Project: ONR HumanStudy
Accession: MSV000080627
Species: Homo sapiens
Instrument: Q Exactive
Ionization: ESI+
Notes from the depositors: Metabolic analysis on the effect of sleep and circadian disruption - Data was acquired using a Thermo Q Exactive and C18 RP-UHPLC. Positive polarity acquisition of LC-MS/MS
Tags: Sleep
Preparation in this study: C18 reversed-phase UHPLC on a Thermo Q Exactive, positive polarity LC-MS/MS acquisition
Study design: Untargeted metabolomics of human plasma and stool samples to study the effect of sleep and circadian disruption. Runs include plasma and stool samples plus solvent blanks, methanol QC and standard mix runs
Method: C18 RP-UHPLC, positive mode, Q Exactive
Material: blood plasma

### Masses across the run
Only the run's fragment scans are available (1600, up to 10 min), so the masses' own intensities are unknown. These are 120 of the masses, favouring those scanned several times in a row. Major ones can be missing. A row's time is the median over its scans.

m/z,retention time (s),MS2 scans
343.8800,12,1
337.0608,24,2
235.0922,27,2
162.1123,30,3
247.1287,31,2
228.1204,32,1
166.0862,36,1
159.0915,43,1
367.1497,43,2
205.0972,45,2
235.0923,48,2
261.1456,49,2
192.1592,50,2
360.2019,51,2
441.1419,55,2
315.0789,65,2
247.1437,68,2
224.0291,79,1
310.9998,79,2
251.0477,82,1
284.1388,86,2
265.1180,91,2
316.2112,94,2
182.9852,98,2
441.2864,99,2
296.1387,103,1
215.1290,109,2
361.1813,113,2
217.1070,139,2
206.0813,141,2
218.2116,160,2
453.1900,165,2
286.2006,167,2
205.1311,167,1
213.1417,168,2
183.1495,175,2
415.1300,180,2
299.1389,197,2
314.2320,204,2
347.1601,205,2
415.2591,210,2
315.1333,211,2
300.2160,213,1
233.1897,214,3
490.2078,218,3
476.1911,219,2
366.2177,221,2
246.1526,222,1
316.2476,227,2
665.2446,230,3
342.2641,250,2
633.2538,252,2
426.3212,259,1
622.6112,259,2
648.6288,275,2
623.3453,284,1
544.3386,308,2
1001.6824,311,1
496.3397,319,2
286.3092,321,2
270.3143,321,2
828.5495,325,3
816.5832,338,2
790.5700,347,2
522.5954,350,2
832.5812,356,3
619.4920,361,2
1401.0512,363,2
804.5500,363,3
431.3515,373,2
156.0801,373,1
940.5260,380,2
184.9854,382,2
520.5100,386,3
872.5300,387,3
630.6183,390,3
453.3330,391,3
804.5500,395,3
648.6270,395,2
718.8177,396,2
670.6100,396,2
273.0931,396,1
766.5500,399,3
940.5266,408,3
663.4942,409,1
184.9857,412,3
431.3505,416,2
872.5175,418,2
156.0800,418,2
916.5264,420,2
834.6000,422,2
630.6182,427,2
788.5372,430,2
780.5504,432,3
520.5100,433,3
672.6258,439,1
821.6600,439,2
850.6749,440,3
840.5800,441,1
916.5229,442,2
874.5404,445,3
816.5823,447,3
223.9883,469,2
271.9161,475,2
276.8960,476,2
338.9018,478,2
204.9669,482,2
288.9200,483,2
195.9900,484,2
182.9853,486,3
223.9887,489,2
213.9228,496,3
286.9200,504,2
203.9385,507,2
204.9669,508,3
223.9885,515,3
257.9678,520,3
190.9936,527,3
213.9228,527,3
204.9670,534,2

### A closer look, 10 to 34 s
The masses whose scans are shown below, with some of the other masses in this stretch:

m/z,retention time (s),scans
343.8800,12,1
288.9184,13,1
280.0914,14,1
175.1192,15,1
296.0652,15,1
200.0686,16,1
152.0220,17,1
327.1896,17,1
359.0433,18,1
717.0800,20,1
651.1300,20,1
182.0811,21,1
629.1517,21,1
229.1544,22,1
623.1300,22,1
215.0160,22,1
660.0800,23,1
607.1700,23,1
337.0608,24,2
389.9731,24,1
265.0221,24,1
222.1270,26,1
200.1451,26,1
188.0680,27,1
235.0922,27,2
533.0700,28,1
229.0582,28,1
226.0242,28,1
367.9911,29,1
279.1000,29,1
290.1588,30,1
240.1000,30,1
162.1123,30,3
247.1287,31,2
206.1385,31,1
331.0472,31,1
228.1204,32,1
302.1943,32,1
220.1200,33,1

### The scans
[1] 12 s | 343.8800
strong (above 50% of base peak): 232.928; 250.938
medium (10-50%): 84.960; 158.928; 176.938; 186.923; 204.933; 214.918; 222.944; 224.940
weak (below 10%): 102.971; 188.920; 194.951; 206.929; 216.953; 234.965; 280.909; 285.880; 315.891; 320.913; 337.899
Likely inorganic or metal-containing ion. Estimated probability 0.80.

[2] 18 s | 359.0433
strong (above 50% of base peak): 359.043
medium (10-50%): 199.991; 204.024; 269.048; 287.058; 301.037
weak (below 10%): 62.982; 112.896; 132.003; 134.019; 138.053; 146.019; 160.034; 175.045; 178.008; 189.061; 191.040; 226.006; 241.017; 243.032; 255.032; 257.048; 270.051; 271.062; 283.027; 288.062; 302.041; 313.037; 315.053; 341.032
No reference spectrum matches. Ranked ion formulas (unconfirmed): C15H11N4O5S+ 0.09.

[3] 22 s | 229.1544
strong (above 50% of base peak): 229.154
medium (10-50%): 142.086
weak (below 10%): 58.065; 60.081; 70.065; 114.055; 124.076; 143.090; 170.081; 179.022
[M]+ of C11H21N2O3, probably Tmap, CC(C(=O)N1CCCC1C(=O)[O-])[N+](C)(C)C. Estimated probability 0.71. Class: Carboxylic acids and derivatives.
Annotated peaks: 229.154 C11H21N2O3+ (precursor); 170.081 C8H12NO3+ (C3H9N lost); 142.086 C7H12NO2+ (C4H9NO lost); 124.076 C7H10NO+; 114.055 C5H8NO2+; 70.065 C4H8N+ pyrrolinium (proline/pyrrolidine immonium); 60.081 C3H10N+ protonated trimethylamine; 58.065 C3H8N+
Structure candidates for C11H20N2O3 [M]+, most likely first: Tmap, CC(C(=O)N1CCCC1C(=O)[O-])[N+](C)(C)C (0.71); none of these (0.29)

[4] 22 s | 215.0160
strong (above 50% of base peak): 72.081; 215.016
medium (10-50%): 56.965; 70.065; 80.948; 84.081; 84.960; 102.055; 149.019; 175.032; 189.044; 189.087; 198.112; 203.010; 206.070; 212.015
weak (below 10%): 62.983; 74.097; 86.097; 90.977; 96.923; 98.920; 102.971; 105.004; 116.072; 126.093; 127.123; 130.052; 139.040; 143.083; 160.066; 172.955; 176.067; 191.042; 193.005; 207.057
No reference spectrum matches. Formula: undetermined.

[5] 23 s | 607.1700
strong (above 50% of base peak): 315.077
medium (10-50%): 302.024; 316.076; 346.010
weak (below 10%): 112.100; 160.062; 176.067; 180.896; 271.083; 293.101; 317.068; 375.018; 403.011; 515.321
Tentatively EDTA, O=C(O)CN(CCN(CC(=O)O)CC(=O)O)CC(=O)O or a related isomer (C10H16N2O8, [2M+Na]+). This ion alone may not settle the call. Estimated probability 0.52.

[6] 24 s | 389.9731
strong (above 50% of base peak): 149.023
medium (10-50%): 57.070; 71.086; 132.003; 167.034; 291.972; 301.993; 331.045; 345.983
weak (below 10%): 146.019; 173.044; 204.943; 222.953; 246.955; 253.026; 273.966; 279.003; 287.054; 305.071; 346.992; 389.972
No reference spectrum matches. Formula: undetermined. Losses from the precursor: CO2 to 345.983. By mass alone: 71.086 C5H11+, 57.070 C4H9+.

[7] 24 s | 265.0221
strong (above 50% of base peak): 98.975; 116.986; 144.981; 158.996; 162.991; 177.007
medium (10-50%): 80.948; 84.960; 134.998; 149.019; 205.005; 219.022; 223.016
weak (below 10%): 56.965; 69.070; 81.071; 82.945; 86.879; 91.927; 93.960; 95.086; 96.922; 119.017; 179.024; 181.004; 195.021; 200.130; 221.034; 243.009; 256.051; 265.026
Reads as calcium adduct ion (CaC7H13O8+). Estimated probability 0.92.

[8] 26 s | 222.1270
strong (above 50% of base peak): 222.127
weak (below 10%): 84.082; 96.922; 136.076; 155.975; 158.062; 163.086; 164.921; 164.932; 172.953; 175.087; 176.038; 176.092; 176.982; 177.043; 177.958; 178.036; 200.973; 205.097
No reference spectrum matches. Formula: undetermined. By mass alone: 84.082 C5H10N+.

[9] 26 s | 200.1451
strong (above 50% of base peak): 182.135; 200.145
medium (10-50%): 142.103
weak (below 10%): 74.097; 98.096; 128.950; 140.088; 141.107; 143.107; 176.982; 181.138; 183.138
Triisopropanolamine borate, C9H18BNO3, [M+H]+, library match (level 2). SMILES CC1CN2CC(C)OB(OC(C)C2)O1

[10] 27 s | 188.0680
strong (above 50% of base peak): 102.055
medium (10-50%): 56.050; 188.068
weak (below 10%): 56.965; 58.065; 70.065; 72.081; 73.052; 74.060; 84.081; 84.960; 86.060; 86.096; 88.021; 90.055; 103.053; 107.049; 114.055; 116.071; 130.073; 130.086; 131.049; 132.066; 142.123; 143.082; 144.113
[M+Na]+ of C9H11NO2, probably Phenylalanine, NC(Cc1ccccc1)C(=O)O. This ion alone may not settle the call. Estimated probability 0.76.
Annotated peaks: 188.068 C9H11NNaO2+ (precursor); 131.049 C9H7O+; 102.055 C4H8NO2+ (C5H3Na lost); 86.060 C4H8NO+; 84.081 C5H10N+; 58.065 C3H8N+; 56.050 C3H6N+

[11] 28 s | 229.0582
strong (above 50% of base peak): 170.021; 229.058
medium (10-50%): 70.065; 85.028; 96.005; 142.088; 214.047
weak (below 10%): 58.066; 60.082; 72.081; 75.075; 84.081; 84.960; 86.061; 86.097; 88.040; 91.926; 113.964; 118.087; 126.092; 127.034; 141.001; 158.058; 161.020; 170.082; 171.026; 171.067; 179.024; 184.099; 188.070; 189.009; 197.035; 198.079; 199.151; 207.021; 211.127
C10H10N2NaO3+; most likely C10H10N2O3 as [M+Na]+. No structure assigned. Estimated probability 0.79.
Annotated peaks: 229.058 C10H10N2NaO3+ (precursor); 170.021 C8H5NNaO2+ (C2H5NO lost); 158.058 C8H9NNaO+ (C2HNO2 lost); 96.005 C2H3NNaO2+; 85.028 C4H5O2+; 70.065 C4H8N+

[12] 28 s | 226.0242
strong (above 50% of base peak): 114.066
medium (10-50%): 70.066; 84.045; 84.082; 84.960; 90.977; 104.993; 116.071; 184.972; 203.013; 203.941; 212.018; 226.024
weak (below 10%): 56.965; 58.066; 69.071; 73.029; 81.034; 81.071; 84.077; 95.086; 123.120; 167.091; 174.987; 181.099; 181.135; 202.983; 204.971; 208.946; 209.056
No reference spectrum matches. Formula: undetermined.

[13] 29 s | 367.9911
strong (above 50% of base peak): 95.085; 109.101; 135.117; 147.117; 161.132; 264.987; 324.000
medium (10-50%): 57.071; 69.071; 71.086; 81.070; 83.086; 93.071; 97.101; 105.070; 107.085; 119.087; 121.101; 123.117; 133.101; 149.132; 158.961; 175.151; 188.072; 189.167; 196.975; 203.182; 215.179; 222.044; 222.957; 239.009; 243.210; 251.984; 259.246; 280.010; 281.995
Likely metal adduct ion. A better scan would help confirm this. Estimated probability 0.77.

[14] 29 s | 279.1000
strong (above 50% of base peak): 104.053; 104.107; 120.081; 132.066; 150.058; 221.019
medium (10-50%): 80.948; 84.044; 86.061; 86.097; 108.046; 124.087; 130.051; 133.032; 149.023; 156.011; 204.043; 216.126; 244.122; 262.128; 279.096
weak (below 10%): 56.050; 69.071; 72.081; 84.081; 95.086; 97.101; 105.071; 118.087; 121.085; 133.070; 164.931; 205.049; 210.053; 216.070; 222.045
[M+H]+ of C10H18N2O5S; best candidate, uncertain: gamma-Glutamylmethionine, CSCCC(NC(=O)CCC(N)C(=O)O)C(=O)O. Estimated probability 0.64. Class: Carboxylic acids and derivatives.
Annotated peaks: 150.058 C5H12NO2S+; 149.023 C8H5O3+; 133.032 C5H9O2S+; 132.066 C5H10NO3+; 120.081 C8H10N+; 104.107 C5H14NO+; 104.053 C4H10NS+; 97.101 C7H13+; 86.097 C5H12N+; 86.061 C4H8NO+; 84.081 C5H10N+; 84.044 C4H6NO+; 72.081 C4H10N+; 56.050 C3H6N+
Structure candidates for C10H18N2O5S [M+H]+, most likely first: gamma-Glutamylmethionine, CSCCC(NC(=O)CCC(N)C(=O)O)C(=O)O (0.64); none of these (0.36)

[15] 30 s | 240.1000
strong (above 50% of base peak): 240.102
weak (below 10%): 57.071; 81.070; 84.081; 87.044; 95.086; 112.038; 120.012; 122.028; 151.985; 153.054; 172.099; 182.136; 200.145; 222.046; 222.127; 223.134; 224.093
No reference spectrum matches. Formula: undetermined. By mass alone: 95.086 C7H11+, 87.044 C4H7O2+, 84.081 C5H10N+, 81.070 C6H9+, 57.071 C4H9+.

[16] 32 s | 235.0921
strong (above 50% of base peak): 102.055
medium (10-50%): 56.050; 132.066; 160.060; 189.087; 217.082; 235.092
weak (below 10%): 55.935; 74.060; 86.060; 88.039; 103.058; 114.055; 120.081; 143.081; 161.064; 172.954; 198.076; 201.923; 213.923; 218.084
[M+H]+ of C8H14N2O6, probably Ethylenediaminetriacetic acid, O=C(O)CNCCN(CC(=O)O)CC(=O)O. Estimated probability 0.70. Class: Carboxylic acids and derivatives.
Annotated peaks: 235.092 C8H15N2O6+ (precursor); 217.082 C8H13N2O5+ (H2O lost); 189.087 C7H13N2O4+ (CH2O2 lost); 160.060 C6H10NO4+ (*CCN(CC(=O)O)CC(=O)O); 132.066 C5H10NO3+; 102.055 C4H8NO2+ (*CCNCC(=O)O); 56.050 C3H6N+
Structure candidates for C8H14N2O6 [M+H]+, most likely first: Ethylenediaminetriacetic acid, O=C(O)CNCCN(CC(=O)O)CC(=O)O (0.70); none of these (0.30)

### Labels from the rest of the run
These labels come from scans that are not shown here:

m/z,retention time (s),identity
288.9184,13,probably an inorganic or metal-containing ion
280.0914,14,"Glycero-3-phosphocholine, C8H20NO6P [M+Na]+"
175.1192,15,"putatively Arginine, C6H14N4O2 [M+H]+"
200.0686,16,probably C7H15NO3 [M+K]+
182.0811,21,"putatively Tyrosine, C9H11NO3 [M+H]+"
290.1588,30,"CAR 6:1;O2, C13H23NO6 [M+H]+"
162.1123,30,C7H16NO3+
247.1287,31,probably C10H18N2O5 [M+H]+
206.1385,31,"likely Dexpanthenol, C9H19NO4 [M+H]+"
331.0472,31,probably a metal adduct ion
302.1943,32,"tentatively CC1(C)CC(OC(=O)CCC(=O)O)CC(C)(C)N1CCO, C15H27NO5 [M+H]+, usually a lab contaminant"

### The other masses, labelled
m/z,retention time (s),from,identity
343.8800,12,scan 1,probably an inorganic or metal-containing ion
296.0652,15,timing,probably [M+K]+ of the molecule that gives 280.0914 (Glycero-3-phosphocholine)
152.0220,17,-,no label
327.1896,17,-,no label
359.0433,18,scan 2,no label
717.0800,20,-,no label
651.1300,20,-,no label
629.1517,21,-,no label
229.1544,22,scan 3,"likely Tmap, C11H21N2O3 [M]+"
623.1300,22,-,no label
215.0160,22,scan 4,no label
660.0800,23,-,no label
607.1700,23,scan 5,"tentatively EDTA or an isomer, C10H16N2O8 [2M+Na]+, usually a lab contaminant"
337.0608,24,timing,"probably [M+2Na-H]+ of the molecule that gives 607.1700 (tentatively EDTA or an isomer), usually a lab contaminant"
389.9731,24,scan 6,no label
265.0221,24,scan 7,probably a calcium adduct ion
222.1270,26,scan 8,no label
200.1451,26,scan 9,"putatively Triisopropanolamine borate, C9H18BNO3 [M+H]+, usually a lab contaminant"
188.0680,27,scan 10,"likely Phenylalanine, C9H11NO2 [M+Na]+"
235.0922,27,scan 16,"likely Ethylenediaminetriacetic acid, C8H14N2O6 [M+H]+"
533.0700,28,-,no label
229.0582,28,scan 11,probably C10H10N2O3 [M+Na]+
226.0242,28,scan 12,no label
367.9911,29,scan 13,probably a metal adduct ion
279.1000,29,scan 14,"tentatively gamma-Glutamylmethionine, C10H18N2O5S [M+H]+"
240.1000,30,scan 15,no label
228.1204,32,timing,probably [M+Na]+ of the molecule that gives 206.1385 (likely Dexpanthenol)
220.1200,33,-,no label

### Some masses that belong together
- At 14 s, 2 masses probably come from one molecule, Glycero-3-phosphocholine (C8H20NO6P): 280.0914 [M+Na]+ and 296.0652 [M+K]+.
- At 23 s, 2 masses probably come from one molecule, tentatively EDTA or an isomer (C10H16N2O8), usually a lab contaminant: 607.1700 [2M+Na]+ and 337.0608 [M+2Na-H]+.
- At 31 s, 2 masses probably come from one molecule, likely Dexpanthenol (C9H19NO4): 206.1385 [M+H]+ and 228.1204 [M+Na]+.